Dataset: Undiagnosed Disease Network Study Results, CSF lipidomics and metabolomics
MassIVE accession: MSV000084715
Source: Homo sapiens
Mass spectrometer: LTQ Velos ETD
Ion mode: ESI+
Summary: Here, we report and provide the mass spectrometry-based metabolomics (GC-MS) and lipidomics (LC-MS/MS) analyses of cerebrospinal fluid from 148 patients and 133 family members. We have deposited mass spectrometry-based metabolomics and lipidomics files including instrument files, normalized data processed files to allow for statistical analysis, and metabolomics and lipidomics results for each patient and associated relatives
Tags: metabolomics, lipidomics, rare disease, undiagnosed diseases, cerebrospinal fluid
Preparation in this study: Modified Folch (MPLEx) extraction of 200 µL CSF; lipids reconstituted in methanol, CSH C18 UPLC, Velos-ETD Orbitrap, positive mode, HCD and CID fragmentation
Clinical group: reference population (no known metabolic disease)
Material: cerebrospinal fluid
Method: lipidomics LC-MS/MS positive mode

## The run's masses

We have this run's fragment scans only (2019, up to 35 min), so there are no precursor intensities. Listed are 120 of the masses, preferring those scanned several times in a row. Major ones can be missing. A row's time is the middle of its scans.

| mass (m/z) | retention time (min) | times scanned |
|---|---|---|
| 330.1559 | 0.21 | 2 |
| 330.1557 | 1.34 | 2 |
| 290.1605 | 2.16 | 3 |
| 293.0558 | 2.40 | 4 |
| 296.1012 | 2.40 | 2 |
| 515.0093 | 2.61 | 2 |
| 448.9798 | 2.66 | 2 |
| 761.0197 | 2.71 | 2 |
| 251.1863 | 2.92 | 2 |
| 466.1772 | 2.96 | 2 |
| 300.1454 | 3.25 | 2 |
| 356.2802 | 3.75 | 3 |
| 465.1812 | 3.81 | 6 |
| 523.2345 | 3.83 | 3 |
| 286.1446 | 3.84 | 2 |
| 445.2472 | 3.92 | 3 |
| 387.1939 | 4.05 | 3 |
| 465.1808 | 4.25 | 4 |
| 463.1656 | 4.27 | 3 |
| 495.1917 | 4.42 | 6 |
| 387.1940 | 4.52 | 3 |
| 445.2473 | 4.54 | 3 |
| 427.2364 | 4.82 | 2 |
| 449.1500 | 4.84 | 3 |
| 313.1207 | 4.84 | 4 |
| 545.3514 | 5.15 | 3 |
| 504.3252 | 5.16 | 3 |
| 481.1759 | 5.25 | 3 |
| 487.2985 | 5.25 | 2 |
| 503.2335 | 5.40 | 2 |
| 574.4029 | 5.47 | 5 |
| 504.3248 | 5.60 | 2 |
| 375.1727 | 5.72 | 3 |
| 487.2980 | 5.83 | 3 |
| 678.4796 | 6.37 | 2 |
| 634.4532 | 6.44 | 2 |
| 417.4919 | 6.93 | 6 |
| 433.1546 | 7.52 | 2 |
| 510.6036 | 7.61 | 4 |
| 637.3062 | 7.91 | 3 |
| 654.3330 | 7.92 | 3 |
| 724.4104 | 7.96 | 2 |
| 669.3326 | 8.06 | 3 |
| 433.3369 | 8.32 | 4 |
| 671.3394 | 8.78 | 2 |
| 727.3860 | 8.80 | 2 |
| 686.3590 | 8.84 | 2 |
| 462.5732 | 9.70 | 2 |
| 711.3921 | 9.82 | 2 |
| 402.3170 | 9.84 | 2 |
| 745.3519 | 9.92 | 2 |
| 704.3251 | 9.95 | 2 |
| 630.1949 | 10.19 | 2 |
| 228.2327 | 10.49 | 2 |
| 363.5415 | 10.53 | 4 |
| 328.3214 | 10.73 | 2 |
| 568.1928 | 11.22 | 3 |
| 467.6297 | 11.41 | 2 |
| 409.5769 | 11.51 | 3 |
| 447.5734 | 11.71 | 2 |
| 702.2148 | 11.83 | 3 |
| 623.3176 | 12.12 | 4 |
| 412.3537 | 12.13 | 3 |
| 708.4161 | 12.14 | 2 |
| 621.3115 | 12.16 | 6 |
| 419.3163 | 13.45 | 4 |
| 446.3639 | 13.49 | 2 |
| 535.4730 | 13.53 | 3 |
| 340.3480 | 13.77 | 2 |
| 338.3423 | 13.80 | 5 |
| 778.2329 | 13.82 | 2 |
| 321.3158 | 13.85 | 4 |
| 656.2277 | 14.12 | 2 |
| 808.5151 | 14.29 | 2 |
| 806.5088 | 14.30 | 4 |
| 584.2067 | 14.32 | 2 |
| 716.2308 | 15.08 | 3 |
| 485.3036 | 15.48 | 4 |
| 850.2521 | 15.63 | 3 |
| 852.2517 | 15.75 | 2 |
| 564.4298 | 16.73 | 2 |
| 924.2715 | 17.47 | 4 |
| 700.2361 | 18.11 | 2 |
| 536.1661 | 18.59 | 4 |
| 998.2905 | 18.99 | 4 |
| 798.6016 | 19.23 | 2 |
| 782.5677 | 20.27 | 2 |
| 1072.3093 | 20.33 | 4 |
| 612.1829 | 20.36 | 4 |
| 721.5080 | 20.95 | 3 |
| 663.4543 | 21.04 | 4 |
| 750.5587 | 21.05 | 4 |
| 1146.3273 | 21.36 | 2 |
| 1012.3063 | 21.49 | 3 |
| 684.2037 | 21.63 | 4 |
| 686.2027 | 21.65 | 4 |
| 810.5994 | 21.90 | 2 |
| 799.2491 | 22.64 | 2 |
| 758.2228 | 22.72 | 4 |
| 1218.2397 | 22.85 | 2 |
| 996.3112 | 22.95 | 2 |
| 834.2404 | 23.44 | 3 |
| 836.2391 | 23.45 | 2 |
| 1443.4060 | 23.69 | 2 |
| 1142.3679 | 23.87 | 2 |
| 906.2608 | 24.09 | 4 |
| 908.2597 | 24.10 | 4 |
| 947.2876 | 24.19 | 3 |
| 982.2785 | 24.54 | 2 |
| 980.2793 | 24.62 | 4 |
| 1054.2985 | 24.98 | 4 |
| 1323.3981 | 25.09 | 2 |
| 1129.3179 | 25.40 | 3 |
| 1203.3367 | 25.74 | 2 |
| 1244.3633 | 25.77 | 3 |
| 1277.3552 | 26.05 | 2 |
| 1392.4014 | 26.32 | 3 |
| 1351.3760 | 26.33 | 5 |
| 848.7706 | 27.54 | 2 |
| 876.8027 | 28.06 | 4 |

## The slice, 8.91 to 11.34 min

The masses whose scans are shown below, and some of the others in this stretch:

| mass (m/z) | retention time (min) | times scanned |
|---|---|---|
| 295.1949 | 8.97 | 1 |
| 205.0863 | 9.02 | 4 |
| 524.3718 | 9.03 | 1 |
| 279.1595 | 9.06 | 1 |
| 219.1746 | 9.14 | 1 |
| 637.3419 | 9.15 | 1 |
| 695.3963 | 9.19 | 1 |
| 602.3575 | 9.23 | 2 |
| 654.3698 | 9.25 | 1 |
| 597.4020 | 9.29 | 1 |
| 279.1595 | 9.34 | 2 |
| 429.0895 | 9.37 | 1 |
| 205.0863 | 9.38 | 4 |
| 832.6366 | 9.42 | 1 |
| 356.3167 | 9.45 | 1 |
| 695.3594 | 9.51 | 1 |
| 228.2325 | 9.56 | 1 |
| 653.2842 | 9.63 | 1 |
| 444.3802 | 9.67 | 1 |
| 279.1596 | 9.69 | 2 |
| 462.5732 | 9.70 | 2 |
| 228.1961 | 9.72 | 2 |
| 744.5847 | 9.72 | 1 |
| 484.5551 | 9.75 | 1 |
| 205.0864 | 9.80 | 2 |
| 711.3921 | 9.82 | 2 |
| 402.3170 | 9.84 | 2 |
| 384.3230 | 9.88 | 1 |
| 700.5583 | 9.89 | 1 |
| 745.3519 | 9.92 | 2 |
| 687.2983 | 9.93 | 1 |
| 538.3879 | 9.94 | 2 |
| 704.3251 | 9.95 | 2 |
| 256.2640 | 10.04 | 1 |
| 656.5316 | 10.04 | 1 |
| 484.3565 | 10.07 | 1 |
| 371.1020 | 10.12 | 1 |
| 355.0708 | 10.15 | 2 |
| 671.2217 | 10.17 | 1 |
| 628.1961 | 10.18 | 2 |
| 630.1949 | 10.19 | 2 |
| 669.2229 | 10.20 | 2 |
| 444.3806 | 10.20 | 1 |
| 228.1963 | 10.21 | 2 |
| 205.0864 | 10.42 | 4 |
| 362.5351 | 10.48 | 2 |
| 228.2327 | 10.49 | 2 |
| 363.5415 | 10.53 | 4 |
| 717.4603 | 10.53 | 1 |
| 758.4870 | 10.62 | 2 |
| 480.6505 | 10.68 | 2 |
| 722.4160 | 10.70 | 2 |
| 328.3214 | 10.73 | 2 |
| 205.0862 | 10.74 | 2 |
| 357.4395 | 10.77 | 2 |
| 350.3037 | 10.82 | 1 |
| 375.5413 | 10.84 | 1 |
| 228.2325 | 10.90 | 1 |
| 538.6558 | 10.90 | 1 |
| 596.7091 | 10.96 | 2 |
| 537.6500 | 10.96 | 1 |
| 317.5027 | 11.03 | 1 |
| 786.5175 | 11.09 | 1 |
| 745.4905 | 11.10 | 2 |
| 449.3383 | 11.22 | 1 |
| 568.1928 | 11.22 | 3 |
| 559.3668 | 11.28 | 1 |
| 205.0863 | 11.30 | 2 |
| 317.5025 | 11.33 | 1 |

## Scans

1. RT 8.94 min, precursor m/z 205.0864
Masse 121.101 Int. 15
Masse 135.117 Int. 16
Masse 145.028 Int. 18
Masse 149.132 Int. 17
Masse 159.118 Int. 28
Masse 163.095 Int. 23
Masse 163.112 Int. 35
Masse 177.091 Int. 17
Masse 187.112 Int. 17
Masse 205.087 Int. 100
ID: Tentative composition C12H13O3+. A better scan would help confirm this.

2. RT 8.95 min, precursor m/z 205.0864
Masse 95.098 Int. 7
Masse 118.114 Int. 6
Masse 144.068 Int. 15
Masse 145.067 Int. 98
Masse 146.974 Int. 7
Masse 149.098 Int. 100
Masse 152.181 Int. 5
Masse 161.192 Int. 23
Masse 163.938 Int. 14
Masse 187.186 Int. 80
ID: Tentative composition C12H13O3+. A better scan would help confirm this. Some main peaks are unassigned, so the spectrum may be mixed.

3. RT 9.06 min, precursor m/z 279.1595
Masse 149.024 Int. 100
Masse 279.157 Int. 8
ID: Tentatively Dibutyl phthalate, CCCCOC(=O)c1ccccc1C(=O)OCCCC or a related isomer (C16H22O4, [M+H]+). Class: Benzene and substituted derivatives.
Peak assignments:
- 279.157 precursor
- 149.024 C8H5O3+ loss of C8H18O

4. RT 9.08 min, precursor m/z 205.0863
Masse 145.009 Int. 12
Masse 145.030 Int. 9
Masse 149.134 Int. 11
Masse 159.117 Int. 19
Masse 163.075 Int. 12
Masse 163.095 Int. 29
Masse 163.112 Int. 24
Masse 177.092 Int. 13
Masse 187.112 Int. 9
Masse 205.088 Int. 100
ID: Tentative composition C12H13O3+. A better scan would help confirm this.

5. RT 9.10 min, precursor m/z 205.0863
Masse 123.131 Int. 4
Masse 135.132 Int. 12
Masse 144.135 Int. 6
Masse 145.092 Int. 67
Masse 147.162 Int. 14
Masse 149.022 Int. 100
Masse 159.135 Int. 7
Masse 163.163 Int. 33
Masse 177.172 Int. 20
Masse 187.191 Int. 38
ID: Tentative composition C12H13O3+. A better scan would help confirm this. Some main peaks are unassigned, so the spectrum may be mixed.

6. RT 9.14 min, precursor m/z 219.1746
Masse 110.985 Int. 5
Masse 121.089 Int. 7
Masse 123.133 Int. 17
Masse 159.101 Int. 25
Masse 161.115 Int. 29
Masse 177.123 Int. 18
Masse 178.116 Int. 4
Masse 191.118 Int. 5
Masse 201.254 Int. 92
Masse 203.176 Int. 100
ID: Tentative composition C15H23O+. A better scan would help confirm this. Some main peaks are unassigned, so the spectrum may be mixed.

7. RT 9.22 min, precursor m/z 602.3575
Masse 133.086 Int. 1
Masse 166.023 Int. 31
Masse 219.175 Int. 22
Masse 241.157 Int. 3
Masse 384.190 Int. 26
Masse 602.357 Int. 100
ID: [M+Na]+ of C34H49N3O5, probably Cn1c(=O)n(Cc2cc(C(C)(C)C)c(O)c(C(C)(C)C)c2)c(=O)n(Cc2cc(C(C)(C)C)c(O)c(C(C)(C)C)c2)c1=O. Class: Benzene and substituted derivatives.
Peak assignments:
- 602.357 precursor
- 384.190 C19H27N3NaO4+
- 241.157 C15H22NaO+
- 219.175 C15H23O+ from *Cc1cc(C(C)(C)C)c(O)c(C(C)(C)C)c1
- 166.023 C4H5N3NaO3+
Structure candidates for C34H49N3O5 [M+Na]+, most likely first:
- Cn1c(=O)n(Cc2cc(C(C)(C)C)c(O)c(C(C)(C)C)c2)c(=O)n(Cc2cc(C(C)(C)C)c(O)c(C(C)(C)C)c2)c1=O, p=77%
- not listed, p=23%

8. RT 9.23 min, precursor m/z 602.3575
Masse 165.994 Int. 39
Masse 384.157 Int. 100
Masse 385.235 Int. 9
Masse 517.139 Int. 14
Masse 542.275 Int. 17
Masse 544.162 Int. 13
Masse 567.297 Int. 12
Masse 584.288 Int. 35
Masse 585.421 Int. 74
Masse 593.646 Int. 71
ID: The ion is C34H49N3NaO5+. A better scan would help confirm this.

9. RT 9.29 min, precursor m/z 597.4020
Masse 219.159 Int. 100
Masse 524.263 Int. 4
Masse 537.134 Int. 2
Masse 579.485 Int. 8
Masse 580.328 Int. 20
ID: Appears at about the same time as scan 7, and together they fit one molecule, C34H49N3O5, as [M+Na]+ there and [M+NH4]+ here. [M+NH4]+ of C34H49N3O5; best candidate, uncertain: Cn1c(=O)n(Cc2cc(C(C)(C)C)c(O)c(C(C)(C)C)c2)c(=O)n(Cc2cc(C(C)(C)C)c(O)c(C(C)(C)C)c2)c1=O. Another ion of the same compound would help confirm this.
Peak assignments:
- 219.159 C11H23O4+

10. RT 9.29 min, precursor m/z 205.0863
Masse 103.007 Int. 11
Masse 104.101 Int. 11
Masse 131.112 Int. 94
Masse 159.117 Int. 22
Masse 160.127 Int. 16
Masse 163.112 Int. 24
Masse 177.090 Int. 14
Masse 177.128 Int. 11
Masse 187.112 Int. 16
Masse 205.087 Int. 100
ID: Tentative composition C12H13O3+. A better scan would help confirm this.

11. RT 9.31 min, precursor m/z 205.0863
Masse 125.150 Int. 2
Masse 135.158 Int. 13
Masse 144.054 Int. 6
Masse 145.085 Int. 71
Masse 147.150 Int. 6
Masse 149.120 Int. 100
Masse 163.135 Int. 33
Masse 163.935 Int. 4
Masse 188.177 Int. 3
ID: Tentative composition C12H13O3+. A better scan would help confirm this. Some main peaks are unassigned, so the spectrum may be mixed.

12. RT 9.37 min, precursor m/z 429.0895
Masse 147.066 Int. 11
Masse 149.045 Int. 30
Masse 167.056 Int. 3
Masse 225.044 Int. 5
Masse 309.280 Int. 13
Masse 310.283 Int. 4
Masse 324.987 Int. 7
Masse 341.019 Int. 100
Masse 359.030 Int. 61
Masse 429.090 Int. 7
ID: Likely siloxane background ion.

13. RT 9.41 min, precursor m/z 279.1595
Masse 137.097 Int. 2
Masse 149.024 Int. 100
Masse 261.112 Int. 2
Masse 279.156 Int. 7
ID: Tentatively Dibutyl phthalate, CCCCOC(=O)c1ccccc1C(=O)OCCCC or a related isomer (C16H22O4, [M+H]+). Class: Benzene and substituted derivatives.
Peak assignments:
- 149.024 C8H5O3+ loss of C8H18O

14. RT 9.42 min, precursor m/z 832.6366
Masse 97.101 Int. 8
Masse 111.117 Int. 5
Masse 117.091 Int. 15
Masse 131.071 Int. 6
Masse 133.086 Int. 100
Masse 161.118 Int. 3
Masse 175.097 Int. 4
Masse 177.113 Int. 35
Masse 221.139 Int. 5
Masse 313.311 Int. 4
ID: Tentatively CCCCCCCCCCCCCCCCOCCOCCOCCOCCOCCOCCOCCOCCOCCOCCOCCOCCOCCO or a related isomer (C42H86O14, [M+NH4]+).
Peak assignments:
- 313.311 C20H41O2+
- 221.139 C10H21O5+
- 177.113 C8H17O4+
- 175.097 C8H15O4+
- 133.086 C6H13O3+
- 131.071 C6H11O3+
- 117.091 C6H13O2+
- 111.117 C8H15+
- 97.101 C7H13+

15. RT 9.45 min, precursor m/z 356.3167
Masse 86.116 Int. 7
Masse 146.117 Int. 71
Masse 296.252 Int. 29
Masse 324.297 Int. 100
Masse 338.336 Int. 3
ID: Tentative composition C21H42NO3+. Some main peaks are unassigned, so the spectrum may be mixed.

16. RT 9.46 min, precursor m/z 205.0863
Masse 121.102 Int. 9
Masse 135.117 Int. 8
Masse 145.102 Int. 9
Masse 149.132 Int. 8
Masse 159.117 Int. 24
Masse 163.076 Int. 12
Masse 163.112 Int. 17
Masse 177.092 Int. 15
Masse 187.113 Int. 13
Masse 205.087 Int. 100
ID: Tentative composition C12H13O3+. A better scan would help confirm this.

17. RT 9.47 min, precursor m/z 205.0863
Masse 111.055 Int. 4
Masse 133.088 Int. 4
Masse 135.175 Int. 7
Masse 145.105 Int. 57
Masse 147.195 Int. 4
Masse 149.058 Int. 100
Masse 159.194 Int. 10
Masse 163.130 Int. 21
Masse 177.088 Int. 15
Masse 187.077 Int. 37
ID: Tentative composition C12H13O3+. Some main peaks are unassigned, so the spectrum may be mixed.

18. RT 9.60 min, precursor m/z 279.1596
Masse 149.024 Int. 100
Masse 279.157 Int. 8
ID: Tentatively Dibutyl phthalate, CCCCOC(=O)c1ccccc1C(=O)OCCCC or a related isomer (C16H22O4, [M+H]+).
Peak assignments:
- 279.157 precursor
- 149.024 C8H5O3+ loss of C8H18O

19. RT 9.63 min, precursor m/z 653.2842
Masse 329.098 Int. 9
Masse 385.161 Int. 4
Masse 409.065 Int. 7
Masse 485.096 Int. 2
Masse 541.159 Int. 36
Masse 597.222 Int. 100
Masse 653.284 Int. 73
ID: Mass differences fit C4H8 to 597.222. Formula candidates: C36H40F3N2O6+, score 0.47. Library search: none.

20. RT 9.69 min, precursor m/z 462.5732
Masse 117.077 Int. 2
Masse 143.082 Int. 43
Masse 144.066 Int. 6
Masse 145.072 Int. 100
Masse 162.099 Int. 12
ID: By mass alone: 144.066 C6H10NO3+, 143.082 C6H11N2O2+. Formula: undetermined. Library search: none.

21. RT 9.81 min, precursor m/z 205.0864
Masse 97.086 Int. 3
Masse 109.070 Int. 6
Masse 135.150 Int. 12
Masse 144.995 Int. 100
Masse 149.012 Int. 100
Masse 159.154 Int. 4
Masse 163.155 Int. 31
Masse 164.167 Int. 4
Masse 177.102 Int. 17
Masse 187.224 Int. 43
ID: Tentative composition C12H13O3+. A better scan would help confirm this. Some main peaks are unassigned, so the spectrum may be mixed.

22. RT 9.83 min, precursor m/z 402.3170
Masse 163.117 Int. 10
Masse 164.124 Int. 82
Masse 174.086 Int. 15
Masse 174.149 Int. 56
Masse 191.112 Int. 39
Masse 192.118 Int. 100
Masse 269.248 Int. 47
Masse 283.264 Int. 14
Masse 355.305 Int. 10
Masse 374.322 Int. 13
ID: Mass differences fit CO to 374.322. By mass alone: 174.149 C9H20NO2+. Formula: undetermined. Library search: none.

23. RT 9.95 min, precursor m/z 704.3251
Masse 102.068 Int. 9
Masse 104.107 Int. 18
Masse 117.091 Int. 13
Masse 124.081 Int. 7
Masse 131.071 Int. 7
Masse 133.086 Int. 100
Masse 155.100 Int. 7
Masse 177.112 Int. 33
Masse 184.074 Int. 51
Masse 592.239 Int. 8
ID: By mass alone: 133.086 C6H13O3+, 131.071 C6H11O3+, 117.091 C6H13O2+, 104.107 C5H14NO+. Commonly read as 133.086 (polyethylene glycol unit), 104.107 (choline), though other structures fit. Formula: undetermined. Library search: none.

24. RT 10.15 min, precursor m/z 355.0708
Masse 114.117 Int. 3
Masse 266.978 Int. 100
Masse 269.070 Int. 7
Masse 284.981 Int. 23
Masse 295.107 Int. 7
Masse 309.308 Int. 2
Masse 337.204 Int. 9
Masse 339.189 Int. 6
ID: Likely siloxane background ion. A better scan would help confirm this.

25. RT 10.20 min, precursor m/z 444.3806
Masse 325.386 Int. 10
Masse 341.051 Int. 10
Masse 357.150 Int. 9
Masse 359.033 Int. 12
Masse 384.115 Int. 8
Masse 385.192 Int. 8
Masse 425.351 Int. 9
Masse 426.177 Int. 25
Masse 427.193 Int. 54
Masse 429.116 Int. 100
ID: Likely siloxane background ion. A better scan would help confirm this.

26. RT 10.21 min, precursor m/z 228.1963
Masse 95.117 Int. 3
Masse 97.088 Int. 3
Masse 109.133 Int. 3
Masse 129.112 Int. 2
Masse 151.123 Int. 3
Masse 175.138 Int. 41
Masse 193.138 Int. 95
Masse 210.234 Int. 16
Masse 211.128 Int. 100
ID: Tentative composition C13H26NO2+. A better scan would help confirm this. Some main peaks are unassigned, so the spectrum may be mixed.

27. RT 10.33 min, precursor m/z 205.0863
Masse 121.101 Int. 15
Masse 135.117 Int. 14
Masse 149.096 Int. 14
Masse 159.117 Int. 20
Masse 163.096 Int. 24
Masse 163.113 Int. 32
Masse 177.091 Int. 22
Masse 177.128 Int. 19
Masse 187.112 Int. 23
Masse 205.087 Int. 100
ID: Tentative composition C12H13O3+. A better scan would help confirm this.

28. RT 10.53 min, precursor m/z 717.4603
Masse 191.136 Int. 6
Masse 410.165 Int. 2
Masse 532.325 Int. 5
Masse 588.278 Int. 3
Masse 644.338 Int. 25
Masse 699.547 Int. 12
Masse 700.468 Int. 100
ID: Tentative composition C42H61N4O6+. A better scan would help confirm this. Some main peaks are unassigned, so the spectrum may be mixed.

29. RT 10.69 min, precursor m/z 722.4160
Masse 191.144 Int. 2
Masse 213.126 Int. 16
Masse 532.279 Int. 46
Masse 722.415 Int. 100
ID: [M+Na]+ of C42H57N3O6; best candidate, uncertain: Antioxidant TH-1790, Cc1cc(C(C)(C)C)c(O)c(C)c1Cn1c(=O)n(Cc2c(C)cc(C(C)(C)C)c(O)c2C)c(=O)n(Cc2c(C)cc(C(C)(C)C)c(O)c2C)c1=O. Class: Benzene and substituted derivatives.
Peak assignments:
- 722.415 precursor
- 532.279 C29H39N3NaO5+ loss of C13H18O
- 213.126 C13H18NaO+
Structure candidates for C42H57N3O6 [M+Na]+, most likely first:
- Antioxidant TH-1790, Cc1cc(C(C)(C)C)c(O)c(C)c1Cn1c(=O)n(Cc2c(C)cc(C(C)(C)C)c(O)c2C)c(=O)n(Cc2c(C)cc(C(C)(C)C)c(O)c2C)c1=O, p=57%
- CCc1cc(Cn2c(=O)n(Cc3cc(CC)c(O)c(C(C)(C)C)c3)c(=O)n(Cc3cc(CC)c(O)c(C(C)(C)C)c3)c2=O)cc(C(C)(C)C)c1O, p=4%
- CC(C)c1cc(Cn2c(=O)n(Cc3cc(C(C)C)c(O)c(C(C)C)c3)c(=O)n(Cc3cc(C(C)C)c(O)c(C(C)C)c3)c2=O)cc(C(C)C)c1O, p=4%
- not listed, p=35%

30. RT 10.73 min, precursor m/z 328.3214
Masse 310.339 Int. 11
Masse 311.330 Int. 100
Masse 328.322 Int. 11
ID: Tentative composition C20H42NO2+. Some main peaks are unassigned, so the spectrum may be mixed.

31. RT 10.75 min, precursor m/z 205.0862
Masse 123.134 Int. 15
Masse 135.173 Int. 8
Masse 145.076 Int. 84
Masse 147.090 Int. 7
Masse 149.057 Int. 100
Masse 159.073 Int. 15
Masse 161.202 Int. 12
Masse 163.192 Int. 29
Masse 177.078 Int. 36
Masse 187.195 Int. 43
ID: Tentative composition C12H13O3+. A better scan would help confirm this. Some main peaks are unassigned, so the spectrum may be mixed.

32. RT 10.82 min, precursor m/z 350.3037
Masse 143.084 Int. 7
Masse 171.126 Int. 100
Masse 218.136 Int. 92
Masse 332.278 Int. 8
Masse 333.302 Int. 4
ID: The ion is C20H41NNaO2+. Another ion of the same compound would help confirm this.

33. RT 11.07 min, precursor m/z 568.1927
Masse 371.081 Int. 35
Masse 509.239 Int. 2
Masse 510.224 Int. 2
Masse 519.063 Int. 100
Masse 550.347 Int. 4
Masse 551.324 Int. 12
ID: Likely siloxane background ion. A better scan would help confirm this.

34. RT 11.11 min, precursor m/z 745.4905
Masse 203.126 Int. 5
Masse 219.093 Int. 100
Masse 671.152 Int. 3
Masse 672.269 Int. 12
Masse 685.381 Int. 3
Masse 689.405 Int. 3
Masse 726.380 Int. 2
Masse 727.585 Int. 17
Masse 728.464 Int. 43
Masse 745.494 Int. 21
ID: Likely formula C44H61N3O6 ([M+NH4]+, ion C44H65N4O6+). Another ion of the same compound would help confirm this.
Peak assignments:
- 745.494 precursor
- 728.464 C44H62N3O6+ loss of NH3
- 219.093 C15H11N2+

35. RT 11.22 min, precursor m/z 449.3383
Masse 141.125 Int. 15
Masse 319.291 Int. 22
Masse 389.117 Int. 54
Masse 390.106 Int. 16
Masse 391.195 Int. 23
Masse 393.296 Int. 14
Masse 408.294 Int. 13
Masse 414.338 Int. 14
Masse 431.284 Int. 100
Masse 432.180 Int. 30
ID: Tentative composition C26H45N2O4+. A better scan would help confirm this. Some main peaks are unassigned, so the spectrum may be mixed.

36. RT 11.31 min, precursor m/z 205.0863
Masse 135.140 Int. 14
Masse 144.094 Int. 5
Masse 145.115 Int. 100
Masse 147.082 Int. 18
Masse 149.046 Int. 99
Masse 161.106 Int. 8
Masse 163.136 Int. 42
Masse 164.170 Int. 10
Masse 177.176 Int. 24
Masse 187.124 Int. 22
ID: Tentative composition C12H13O3+. A better scan would help confirm this. Some main peaks are unassigned, so the spectrum may be mixed.

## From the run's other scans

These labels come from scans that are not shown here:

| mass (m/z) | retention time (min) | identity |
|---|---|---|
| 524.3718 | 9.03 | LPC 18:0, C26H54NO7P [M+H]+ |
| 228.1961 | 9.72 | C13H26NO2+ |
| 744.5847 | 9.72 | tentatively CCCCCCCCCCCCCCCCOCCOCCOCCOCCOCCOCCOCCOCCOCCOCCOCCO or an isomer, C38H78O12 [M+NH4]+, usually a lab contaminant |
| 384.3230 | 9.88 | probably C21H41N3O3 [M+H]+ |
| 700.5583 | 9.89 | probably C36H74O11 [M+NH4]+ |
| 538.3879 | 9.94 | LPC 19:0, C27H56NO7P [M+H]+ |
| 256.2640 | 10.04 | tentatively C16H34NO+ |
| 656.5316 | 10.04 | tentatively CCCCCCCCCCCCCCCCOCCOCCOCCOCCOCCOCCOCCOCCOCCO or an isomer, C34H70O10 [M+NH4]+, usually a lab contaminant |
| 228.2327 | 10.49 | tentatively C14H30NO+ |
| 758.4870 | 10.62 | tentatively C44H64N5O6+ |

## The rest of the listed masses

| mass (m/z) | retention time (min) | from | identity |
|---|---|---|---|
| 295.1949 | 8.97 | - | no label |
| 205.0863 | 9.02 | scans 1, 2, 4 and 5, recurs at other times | tentatively C12H13O3+ (perhaps background, or a peak's tail) |
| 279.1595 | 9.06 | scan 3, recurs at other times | tentatively Dibutyl phthalate or an isomer, C16H22O4 [M+H]+, usually a lab contaminant (perhaps background, or a peak's tail) |
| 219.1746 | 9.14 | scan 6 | tentatively C15H23O+ (the spectrum may be mixed) |
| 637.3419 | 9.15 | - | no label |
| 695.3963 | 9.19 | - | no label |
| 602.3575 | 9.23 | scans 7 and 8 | likely Cn1c(=O)n(Cc2cc(C(C)(C)C)c(O)c(C(C)(C)C)c2)c(=O)n(Cc2cc(C(C)(C)C)c(O)c(C(C)(C)C)c2)c1=O, C34H49N3O5 [M+Na]+, usually a lab contaminant |
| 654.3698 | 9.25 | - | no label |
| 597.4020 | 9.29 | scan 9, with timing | probably [M+NH4]+ of the molecule that gives 602.3575 (C34H49N3O5), usually a lab contaminant |
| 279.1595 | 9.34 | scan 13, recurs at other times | tentatively Dibutyl phthalate or an isomer, C16H22O4 [M+H]+, usually a lab contaminant (perhaps background, or a peak's tail) |
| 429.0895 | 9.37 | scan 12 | probably a siloxane background ion |
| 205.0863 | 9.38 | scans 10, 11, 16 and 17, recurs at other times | tentatively C12H13O3+ (perhaps background, or a peak's tail) |
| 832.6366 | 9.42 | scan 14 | tentatively CCCCCCCCCCCCCCCCOCCOCCOCCOCCOCCOCCOCCOCCOCCOCCOCCOCCOCCO or an isomer, C42H86O14 [M+NH4]+, usually a lab contaminant |
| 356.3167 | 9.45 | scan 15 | tentatively C21H42NO3+ (the spectrum may be mixed) |
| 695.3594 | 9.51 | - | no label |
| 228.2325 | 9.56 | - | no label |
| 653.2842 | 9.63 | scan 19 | no label |
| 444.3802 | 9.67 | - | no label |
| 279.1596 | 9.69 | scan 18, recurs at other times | tentatively Dibutyl phthalate or an isomer, C16H22O4 [M+H]+, usually a lab contaminant (perhaps background, or a peak's tail) |
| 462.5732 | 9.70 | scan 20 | no label |
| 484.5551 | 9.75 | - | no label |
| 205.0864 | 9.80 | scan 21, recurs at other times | tentatively C12H13O3+ (the spectrum may be mixed) (perhaps background, or a peak's tail) |
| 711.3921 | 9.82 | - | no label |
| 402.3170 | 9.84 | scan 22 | no label |
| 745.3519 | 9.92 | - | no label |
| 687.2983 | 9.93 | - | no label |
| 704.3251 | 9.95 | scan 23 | no label |
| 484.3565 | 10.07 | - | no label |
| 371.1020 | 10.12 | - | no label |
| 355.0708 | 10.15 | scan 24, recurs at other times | probably a siloxane background ion (perhaps background, or a peak's tail) |
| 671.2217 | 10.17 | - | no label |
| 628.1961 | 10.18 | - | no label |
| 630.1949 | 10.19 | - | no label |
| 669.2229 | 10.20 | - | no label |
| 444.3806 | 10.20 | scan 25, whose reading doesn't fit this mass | no label |
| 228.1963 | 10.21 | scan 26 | tentatively C13H26NO2+ (the spectrum may be mixed) |
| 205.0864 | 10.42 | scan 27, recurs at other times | tentatively C12H13O3+ (perhaps background, or a peak's tail) |
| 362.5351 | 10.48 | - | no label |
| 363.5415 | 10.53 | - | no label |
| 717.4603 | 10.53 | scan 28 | tentatively C42H61N4O6+ (the spectrum may be mixed) |
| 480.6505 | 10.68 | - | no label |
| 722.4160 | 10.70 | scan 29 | tentatively Antioxidant TH-1790, C42H57N3O6 [M+Na]+, usually a lab contaminant |
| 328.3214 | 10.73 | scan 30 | tentatively C20H42NO2+ (the spectrum may be mixed) |
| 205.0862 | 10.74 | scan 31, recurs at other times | tentatively C12H13O3+ (the spectrum may be mixed) (perhaps background, or a peak's tail) |
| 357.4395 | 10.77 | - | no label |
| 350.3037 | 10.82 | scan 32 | probably C20H41NNaO2+ |
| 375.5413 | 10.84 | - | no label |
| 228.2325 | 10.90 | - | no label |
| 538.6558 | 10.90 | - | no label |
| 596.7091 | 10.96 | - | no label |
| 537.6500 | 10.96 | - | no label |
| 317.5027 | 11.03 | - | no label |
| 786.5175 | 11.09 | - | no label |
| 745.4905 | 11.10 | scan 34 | probably C44H61N3O6 [M+NH4]+ |
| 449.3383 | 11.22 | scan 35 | tentatively C26H45N2O4+ (the spectrum may be mixed) |
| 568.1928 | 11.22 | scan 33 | probably a siloxane background ion |
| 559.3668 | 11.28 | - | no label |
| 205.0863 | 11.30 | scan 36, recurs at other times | tentatively C12H13O3+ (the spectrum may be mixed) (perhaps background, or a peak's tail) |
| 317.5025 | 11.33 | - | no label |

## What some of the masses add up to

- At 9.23 min, 2 masses probably come from one molecule, likely Cn1c(=O)n(Cc2cc(C(C)(C)C)c(O)c(C(C)(C)C)c2)c(=O)n(Cc2cc(C(C)(C)C)c(O)c(C(C)(C)C)c2)c1=O (C34H49N3O5), usually a lab contaminant: 602.3575 [M+Na]+ and 597.4020 [M+NH4]+.